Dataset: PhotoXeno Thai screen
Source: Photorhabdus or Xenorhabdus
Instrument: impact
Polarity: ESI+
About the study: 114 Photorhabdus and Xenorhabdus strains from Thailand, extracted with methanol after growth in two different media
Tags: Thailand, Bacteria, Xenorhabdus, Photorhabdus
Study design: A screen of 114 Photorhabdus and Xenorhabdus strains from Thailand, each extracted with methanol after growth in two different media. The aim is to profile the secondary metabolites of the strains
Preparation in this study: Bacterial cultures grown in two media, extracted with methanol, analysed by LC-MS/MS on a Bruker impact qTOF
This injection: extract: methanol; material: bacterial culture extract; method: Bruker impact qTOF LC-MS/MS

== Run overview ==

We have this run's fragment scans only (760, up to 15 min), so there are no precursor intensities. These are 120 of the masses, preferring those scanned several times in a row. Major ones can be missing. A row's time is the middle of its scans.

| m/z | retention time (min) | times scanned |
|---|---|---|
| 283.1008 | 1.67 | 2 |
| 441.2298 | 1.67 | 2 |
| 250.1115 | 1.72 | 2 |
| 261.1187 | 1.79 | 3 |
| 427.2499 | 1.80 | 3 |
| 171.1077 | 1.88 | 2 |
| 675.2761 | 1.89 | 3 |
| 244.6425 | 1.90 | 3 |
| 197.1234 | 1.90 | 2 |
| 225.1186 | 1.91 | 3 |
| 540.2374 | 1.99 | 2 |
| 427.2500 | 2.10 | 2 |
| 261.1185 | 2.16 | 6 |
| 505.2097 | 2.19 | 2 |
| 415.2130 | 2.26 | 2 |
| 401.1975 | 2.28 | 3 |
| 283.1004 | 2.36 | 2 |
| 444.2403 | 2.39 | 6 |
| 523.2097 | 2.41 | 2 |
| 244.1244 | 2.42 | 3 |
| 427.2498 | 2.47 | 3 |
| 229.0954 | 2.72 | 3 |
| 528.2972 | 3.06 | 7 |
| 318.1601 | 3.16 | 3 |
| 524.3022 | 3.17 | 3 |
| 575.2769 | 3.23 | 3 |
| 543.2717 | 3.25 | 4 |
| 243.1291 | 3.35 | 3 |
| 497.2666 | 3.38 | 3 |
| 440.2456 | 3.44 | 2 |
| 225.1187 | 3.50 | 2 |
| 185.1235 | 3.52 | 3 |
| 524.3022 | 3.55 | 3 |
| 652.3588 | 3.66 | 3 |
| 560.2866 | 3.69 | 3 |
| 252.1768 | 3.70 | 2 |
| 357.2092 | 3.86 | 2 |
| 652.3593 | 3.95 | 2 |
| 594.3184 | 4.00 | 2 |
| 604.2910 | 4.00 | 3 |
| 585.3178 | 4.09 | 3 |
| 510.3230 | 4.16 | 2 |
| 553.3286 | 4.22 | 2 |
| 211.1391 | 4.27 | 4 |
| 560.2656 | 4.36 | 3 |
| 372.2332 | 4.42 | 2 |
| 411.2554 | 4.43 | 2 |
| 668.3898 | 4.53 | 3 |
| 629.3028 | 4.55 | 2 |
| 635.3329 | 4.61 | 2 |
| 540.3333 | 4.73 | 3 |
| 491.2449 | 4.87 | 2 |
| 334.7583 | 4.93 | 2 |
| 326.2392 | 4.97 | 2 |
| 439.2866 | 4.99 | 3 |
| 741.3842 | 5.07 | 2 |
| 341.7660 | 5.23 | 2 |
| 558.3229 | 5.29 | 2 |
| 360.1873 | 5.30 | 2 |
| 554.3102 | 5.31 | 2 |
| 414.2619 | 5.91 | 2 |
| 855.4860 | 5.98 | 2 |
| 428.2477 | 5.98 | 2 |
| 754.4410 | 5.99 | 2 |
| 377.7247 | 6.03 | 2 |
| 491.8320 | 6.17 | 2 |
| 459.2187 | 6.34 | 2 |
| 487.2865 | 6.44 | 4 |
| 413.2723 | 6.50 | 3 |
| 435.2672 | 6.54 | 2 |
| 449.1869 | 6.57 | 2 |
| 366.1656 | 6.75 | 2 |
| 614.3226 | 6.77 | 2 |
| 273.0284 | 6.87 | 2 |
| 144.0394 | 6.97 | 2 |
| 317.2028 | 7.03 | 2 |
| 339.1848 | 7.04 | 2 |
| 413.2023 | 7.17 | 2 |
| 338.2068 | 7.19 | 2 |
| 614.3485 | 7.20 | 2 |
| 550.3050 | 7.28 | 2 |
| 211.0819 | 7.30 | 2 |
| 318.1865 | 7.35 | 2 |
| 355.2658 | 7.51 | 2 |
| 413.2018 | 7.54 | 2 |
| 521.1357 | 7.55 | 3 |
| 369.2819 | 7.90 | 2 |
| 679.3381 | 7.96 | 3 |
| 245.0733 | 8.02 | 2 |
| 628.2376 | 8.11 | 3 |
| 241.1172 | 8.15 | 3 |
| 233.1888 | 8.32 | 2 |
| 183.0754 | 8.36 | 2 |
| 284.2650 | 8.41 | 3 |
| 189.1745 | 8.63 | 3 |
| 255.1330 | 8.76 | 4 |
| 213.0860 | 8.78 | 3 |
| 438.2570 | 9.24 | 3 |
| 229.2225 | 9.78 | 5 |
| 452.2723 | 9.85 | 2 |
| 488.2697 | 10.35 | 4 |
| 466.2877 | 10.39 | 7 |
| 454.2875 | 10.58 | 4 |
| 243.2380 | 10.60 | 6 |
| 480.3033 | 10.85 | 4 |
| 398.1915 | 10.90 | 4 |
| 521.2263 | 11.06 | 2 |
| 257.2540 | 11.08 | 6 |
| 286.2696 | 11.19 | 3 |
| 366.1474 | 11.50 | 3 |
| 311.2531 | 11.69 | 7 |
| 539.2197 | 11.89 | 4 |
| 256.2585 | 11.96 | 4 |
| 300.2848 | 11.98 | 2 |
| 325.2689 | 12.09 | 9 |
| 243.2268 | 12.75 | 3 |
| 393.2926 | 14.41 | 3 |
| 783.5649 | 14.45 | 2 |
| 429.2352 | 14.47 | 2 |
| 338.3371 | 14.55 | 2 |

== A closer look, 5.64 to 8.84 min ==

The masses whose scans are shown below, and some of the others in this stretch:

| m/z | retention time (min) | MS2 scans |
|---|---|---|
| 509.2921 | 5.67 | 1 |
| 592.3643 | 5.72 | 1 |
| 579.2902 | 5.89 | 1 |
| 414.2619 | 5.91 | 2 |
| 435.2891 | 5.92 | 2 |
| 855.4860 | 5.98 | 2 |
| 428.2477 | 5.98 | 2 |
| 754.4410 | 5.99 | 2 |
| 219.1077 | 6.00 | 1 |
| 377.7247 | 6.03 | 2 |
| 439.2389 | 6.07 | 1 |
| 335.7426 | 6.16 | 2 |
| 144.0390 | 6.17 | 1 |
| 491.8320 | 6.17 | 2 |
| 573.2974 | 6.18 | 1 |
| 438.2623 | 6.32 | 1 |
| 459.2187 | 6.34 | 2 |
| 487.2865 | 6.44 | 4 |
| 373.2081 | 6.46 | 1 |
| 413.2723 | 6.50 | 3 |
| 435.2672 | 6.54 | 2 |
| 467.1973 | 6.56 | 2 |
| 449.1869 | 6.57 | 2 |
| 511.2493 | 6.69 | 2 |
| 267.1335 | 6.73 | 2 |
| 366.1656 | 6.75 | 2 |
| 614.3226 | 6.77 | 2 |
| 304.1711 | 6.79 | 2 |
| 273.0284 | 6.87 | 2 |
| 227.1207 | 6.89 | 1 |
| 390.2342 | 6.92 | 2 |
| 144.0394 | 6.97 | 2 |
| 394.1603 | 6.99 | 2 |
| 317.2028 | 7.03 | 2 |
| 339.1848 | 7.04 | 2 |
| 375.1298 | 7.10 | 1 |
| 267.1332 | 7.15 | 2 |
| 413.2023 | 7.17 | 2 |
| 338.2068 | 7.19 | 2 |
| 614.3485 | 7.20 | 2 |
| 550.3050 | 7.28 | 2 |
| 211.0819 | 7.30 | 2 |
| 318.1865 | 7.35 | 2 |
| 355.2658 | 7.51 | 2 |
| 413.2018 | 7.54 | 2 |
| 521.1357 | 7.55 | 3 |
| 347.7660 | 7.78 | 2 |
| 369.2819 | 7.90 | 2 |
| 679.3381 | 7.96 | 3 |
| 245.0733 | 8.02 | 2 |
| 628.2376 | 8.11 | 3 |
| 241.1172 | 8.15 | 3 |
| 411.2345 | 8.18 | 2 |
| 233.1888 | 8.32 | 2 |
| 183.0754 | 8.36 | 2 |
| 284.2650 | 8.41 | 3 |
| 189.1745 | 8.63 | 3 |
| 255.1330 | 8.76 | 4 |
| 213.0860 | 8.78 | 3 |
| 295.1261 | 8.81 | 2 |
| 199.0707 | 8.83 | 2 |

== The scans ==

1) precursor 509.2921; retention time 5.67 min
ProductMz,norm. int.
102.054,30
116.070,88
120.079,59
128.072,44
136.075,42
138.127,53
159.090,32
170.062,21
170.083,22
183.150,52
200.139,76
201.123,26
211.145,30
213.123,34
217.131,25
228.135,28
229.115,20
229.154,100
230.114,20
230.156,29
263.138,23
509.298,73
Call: Low-mass fragments fit 128.072 C6H10NO2+, 116.070 C5H10NO2+, 102.054 C4H8NO2+. No confident formula. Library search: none.

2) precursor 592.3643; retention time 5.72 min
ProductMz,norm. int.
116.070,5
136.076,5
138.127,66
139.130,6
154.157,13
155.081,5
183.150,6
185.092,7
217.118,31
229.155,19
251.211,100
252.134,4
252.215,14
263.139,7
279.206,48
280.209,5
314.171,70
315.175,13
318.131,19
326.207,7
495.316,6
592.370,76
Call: Low-mass fragments fit 154.157 C10H20N+, 116.070 C5H10NO2+. No confident formula. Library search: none.

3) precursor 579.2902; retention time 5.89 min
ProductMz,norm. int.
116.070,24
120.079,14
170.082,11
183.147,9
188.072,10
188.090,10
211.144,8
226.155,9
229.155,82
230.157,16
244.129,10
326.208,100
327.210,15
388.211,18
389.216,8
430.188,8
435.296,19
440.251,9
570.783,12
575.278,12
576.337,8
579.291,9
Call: Low-mass fragments fit 116.070 C5H10NO2+. No confident formula. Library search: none.

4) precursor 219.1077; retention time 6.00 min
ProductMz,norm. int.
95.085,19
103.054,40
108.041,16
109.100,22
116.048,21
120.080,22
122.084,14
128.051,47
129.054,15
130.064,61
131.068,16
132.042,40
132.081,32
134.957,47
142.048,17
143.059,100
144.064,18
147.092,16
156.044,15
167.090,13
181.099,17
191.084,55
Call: No confident formula. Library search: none.

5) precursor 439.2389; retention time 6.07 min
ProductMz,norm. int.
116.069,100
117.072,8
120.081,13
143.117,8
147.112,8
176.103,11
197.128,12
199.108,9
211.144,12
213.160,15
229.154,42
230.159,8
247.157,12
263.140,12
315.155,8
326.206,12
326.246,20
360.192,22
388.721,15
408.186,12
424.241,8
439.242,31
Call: Low-mass fragments fit 116.069 C5H10NO2+. No confident formula. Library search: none.

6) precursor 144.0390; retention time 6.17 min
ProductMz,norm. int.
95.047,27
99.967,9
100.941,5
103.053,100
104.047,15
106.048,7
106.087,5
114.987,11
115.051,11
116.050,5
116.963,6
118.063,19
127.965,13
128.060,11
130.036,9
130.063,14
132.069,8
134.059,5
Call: No confident formula. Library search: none.

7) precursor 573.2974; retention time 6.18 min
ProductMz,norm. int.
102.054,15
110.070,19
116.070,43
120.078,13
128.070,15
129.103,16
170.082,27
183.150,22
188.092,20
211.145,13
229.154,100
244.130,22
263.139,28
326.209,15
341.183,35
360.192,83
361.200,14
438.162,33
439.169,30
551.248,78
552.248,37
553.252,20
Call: Low-mass fragments fit 116.070 C5H10NO2+, 102.054 C4H8NO2+. No confident formula. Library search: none.

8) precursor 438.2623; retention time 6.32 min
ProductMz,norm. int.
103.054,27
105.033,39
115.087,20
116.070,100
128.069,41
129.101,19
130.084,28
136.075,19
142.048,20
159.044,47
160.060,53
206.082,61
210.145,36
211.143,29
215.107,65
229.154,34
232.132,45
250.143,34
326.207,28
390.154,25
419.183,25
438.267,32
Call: Low-mass fragments fit 116.070 C5H10NO2+, 115.087 C5H11N2O+. No confident formula. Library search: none.

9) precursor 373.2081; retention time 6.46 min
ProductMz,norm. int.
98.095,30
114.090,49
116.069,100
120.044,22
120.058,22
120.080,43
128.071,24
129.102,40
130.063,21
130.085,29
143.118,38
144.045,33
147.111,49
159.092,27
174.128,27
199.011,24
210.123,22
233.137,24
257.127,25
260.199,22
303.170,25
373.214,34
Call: Low-mass fragments fit 116.069 C5H10NO2+, 98.095 C6H12N+. Ranked ion formulas (unconfirmed): C21H29N2O4+, score 0.16. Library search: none.

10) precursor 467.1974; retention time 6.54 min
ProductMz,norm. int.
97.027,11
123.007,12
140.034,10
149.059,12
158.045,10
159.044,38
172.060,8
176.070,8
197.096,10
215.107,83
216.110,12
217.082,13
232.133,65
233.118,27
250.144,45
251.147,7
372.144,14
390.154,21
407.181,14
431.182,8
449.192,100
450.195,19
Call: Ion C22H31N2O9+, likely [M+H]+ of C22H30N2O9; structure open.
Peaks:
- 449.192 C22H29N2O8+
- 431.182 C22H27N2O7+
- 407.181 C20H27N2O7+
- 390.154 C20H24NO7+
- 372.144 C20H22NO6+
- 250.144 C14H20NO3+
- 233.118 C14H17O3+
- 232.133 C14H18NO2+
- 217.082 C8H13N2O5+
- 215.107 C14H15O2+
- 197.096 C14H13O+
- 176.070 C10H10NO2+
- 172.060 C7H10NO4+
- 159.044 C10H7O2+
- 158.045 C6H8NO4+
- 149.059 C9H9O2+
- 140.034 C6H6NO3+
- 97.027 C5H5O2+

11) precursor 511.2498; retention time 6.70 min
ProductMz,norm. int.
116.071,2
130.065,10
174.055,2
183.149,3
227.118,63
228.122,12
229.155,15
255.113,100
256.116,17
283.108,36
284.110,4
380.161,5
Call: Ion C27H35N4O6+, likely [M+H]+ of C27H34N4O6; structure open.
Peaks:
- 283.108 C16H15N2O3+
- 229.155 C11H21N2O3+
- 227.118 C14H15N2O+
- 130.065 C9H8N+

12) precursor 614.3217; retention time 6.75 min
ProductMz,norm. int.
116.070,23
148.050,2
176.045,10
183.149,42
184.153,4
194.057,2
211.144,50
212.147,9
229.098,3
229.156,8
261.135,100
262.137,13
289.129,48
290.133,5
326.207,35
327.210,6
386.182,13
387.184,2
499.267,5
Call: Ion formula probably C30H44N7O7+.
Peaks:
- 386.182 C19H24N5O4+
- 211.144 C11H19N2O2+
- 183.149 C10H19N2O+
- 176.045 C8H6N3O2+
- 116.070 C5H10NO2+

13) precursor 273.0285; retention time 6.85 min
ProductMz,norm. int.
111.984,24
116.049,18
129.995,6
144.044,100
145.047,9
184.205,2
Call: Ion C13H9N2O3S+, likely [M+H]+ of C13H8N2O3S; structure open. Class: Indoles and derivatives.
Peaks:
- 144.044 C9H6NO+
- 129.995 C4H4NO2S+
- 116.049 C8H6N+
- 111.984 C4H2NOS+
Candidates for C13H8N2O3S [M+H]+, with the chance of each:
- 48% Indolokine A5, O=C(O)c1csc(C(=O)c2c[nH]c3ccccc23)n1
- 8% 1H-indole-3-carbonyl 1,3-thiazole-4-carboxylate, O=C(OC(=O)c1c[nH]c2ccccc12)c1cscn1
- 44% none of these

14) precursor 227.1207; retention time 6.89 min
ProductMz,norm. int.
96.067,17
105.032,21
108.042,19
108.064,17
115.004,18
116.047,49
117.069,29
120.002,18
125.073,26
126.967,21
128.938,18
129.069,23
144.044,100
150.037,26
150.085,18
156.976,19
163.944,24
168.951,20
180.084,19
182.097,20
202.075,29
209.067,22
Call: Low-mass fragments fit 108.064 C3H10NO3+. No confident formula. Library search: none.

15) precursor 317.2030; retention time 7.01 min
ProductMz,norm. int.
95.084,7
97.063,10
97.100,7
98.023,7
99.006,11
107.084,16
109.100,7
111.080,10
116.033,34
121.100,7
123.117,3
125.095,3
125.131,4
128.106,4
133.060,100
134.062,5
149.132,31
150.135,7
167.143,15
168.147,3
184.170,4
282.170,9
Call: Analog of FA 11:1 amide of asparagine; mass difference +18.0106, +H2O. Ion formula C15H29N2O5+. The formula is firmer than the structure.
Peaks:
- 282.170 C15H24NO4+
- 184.170 C11H22NO+
- 167.143 C11H19O+
- 149.132 C11H17+
- 133.060 C4H9N2O3+
- 128.106 C7H14NO+
- 125.095 C8H13O+
- 123.117 C9H15+
- 121.100 C9H13+
- 116.033 C4H6NO3+
- 111.080 C7H11O+
- 107.084 C8H11+
- 99.006 C4H3O3+
- 98.023 C4H4NO2+
- 97.063 C6H9O+
- 95.084 C7H11+

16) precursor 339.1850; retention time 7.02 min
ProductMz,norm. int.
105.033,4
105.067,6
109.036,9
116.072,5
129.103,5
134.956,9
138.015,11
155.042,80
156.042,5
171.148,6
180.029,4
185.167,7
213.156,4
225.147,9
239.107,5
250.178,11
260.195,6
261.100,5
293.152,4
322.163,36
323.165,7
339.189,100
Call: Ion C15H28N2NaO5+, likely [M+Na]+ of C15H28N2O5; structure open.
Peaks:
- 339.189 precursor
- 322.163 C15H25NNaO5+
- 213.156 C9H22N2NaO2+
- 171.148 C9H19N2O+
- 155.042 C4H8N2NaO3+
- 138.015 C4H5NNaO3+
- 129.103 C6H13N2O+
- 109.036 C3H6N2NaO+
- 105.033 C7H5O+
Candidates for C15H28N2O5 [M+Na]+, with the chance of each:
- 19% 3-hydroxyundecanoyl asparagine, CCCCCCCCC(O)CC(=O)NC(CC(N)=O)C(=O)O (in silico)
- 81% none of these

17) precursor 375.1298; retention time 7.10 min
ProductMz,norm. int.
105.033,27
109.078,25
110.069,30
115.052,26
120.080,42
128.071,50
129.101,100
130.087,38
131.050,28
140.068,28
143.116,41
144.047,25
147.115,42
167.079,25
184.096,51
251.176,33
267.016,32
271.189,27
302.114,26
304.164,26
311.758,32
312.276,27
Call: No confident formula. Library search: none.

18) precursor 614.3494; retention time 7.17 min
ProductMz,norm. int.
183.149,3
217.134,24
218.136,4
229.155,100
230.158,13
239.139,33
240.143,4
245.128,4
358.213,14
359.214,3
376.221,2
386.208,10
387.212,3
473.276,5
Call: Ion C32H48N5O7+, likely [M+H]+ of C32H47N5O7; structure open.
Peaks:
- 386.208 C21H28N3O4+
- 217.134 C13H17N2O+

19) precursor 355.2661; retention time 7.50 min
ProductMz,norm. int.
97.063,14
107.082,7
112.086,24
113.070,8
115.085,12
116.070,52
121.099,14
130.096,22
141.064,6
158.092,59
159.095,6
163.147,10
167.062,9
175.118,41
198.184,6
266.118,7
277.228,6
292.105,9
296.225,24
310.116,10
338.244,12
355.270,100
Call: Level 3: related to the [M+H]+ ion of C10:0 N-Acyl Arginine, CCCCCCCCCC(=O)NC(CCCN=C(N)N)C(=O)O, with +C2H2 (+26.0157 Da). That gives C18H34N4O3 ([M+H]+). The formula is firmer than the structure.
Peaks:
- 355.270 precursor
- 338.244 C18H32N3O3+
- 277.228 C17H29N2O+
- 198.184 C12H24NO+
- 175.118 C6H15N4O2+
- 163.147 C12H19+
- 158.092 C6H12N3O2+
- 141.064 C6H9N2O2+
- 130.096 C5H12N3O+
- 121.099 C9H13+
- 116.070 C5H10NO2+
- 115.085 C5H11N2O+
- 113.070 C5H9N2O+
- 112.086 C5H10N3+
- 107.082 C3H11N2O2+

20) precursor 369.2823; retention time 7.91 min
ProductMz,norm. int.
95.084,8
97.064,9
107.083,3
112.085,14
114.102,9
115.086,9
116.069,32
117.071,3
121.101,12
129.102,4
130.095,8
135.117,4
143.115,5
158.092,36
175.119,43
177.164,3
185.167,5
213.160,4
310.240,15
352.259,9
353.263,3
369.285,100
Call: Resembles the [M+H]+ spectrum of FA 14:1 amide of arginine (m/z 383.3017); the precursor differs by -CH2. That gives C19H36N4O3 ([M+H]+). Probably one CH2 fewer (demethylated form or lower homolog); the site is not known. Treat the relationship as a lead only.
Peaks:
- 369.285 precursor
- 352.259 C19H34N3O3+
- 177.164 C13H21+
- 158.092 C6H12N3O2+
- 135.117 C10H15+
- 121.101 C9H13+
- 116.069 C5H10NO2+
- 115.086 C5H11N2O+
- 114.102 C5H12N3+
- 112.085 C5H10N3+
- 107.083 C8H11+
- 95.084 C7H11+

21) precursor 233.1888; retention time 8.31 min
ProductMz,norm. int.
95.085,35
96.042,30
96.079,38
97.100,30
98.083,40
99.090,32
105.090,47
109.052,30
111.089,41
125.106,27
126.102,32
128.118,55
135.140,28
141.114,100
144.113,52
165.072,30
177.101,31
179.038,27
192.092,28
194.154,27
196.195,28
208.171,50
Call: Low-mass fragments fit 97.100 C7H13+, 95.085 C7H11+. No confident formula. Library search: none.

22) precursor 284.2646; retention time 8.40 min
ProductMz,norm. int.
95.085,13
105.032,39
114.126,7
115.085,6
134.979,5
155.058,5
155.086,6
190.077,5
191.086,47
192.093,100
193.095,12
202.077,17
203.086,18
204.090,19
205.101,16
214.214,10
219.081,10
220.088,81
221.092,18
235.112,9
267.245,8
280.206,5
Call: Low-mass fragments fit 115.085 C5H11N2O+, 114.126 C7H16N+. No confident formula. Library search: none.

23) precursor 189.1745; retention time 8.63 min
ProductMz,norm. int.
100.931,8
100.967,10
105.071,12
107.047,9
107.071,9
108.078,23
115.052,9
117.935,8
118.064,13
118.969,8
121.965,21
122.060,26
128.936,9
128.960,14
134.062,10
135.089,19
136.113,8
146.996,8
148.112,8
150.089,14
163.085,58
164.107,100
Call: No confident formula. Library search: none.

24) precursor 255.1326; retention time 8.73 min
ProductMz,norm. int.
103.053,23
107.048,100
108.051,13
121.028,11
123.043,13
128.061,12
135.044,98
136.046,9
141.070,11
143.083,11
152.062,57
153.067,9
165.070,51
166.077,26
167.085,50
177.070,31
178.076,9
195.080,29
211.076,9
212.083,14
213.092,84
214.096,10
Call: Ion formula probably C12H19N2O4+. May be an in-source fragment. Much of the strong signal is not assigned to this ion.

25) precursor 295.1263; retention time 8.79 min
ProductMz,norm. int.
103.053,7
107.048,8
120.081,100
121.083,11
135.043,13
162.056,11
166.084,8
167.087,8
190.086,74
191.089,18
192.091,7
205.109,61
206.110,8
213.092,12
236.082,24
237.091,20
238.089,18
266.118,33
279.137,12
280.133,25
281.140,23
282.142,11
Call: Ion C14H19N2O5+, likely [M+H]+ of C14H18N2O5; structure open. Class: Carboxylic acids and derivatives.
Peaks:
- 190.086 C11H12NO2+
- 166.084 C9H12NO2+
- 135.043 C8H7O2+
- 107.048 C7H7O+
- 103.053 C8H7+

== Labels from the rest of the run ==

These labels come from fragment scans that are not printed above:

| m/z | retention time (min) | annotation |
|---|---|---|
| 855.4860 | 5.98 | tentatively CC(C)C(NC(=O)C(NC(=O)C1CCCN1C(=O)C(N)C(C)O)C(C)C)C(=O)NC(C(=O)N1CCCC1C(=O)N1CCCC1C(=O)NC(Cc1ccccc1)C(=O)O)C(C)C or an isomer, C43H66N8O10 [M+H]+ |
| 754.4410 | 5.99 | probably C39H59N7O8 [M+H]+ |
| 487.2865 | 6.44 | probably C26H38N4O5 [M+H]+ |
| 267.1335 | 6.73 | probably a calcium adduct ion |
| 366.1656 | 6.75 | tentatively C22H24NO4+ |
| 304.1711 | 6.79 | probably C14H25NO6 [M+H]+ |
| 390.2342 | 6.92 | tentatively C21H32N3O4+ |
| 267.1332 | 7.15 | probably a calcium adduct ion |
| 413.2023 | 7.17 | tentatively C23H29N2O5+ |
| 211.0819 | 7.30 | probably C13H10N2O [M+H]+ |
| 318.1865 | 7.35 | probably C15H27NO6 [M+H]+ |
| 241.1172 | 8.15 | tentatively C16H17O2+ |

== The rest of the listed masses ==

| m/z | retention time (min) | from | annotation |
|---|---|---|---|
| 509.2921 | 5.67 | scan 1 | unknown |
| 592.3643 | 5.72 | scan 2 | unknown |
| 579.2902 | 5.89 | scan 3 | unknown |
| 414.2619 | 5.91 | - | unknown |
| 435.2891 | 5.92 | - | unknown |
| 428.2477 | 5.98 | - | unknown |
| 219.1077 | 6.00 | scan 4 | unknown |
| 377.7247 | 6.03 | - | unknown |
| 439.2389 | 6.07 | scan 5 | unknown |
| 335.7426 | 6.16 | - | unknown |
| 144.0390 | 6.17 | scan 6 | unknown |
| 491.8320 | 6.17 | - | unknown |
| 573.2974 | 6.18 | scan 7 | unknown |
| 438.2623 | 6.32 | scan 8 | unknown |
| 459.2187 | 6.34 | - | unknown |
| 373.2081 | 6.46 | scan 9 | unknown |
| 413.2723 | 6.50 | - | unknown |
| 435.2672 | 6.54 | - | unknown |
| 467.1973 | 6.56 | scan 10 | probably C22H30N2O9 [M+H]+ |
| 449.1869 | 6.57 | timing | probably [M+H-H2O]+ of the molecule that gives 467.1973 (C22H30N2O9) |
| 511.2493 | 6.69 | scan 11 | probably C27H34N4O6 [M+H]+ |
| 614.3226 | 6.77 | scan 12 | tentatively C30H44N7O7+ |
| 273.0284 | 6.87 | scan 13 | probably C13H8N2O3S [M+H]+ |
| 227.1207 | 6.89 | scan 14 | unknown |
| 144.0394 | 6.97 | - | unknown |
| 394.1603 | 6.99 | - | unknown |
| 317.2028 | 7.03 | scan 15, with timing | probably [M+H]+ of the molecule that gives 339.1848 (C15H28N2O5) |
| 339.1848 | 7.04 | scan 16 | probably C15H28N2O5 [M+Na]+ |
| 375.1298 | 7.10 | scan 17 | unknown |
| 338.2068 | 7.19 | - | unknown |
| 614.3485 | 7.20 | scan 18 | probably C32H47N5O7 [M+H]+ |
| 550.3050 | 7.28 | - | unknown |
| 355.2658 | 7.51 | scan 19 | probably C18H34N4O3 [M+H]+ |
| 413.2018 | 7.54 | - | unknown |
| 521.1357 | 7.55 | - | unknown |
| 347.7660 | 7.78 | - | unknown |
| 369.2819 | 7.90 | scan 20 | probably C19H36N4O3 [M+H]+ |
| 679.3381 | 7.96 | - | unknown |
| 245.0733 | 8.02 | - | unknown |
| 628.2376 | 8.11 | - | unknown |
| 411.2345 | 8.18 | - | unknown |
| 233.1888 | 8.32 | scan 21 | unknown |
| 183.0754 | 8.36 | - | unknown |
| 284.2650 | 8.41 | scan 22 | unknown |
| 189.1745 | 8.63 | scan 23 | unknown |
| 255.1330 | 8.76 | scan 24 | tentatively C12H19N2O4+ (the spectrum may be mixed) |
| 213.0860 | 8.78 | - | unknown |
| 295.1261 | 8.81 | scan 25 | probably C14H18N2O5 [M+H]+ |
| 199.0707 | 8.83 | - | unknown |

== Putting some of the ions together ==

- At 6.56 min, 2 masses probably come from one molecule, C22H30N2O9: 467.1973 [M+H]+ and 449.1869 [M+H-H2O]+.
- At 7.04 min, 2 masses probably come from one molecule, C15H28N2O5: 339.1848 [M+Na]+ and 317.2028 [M+H]+.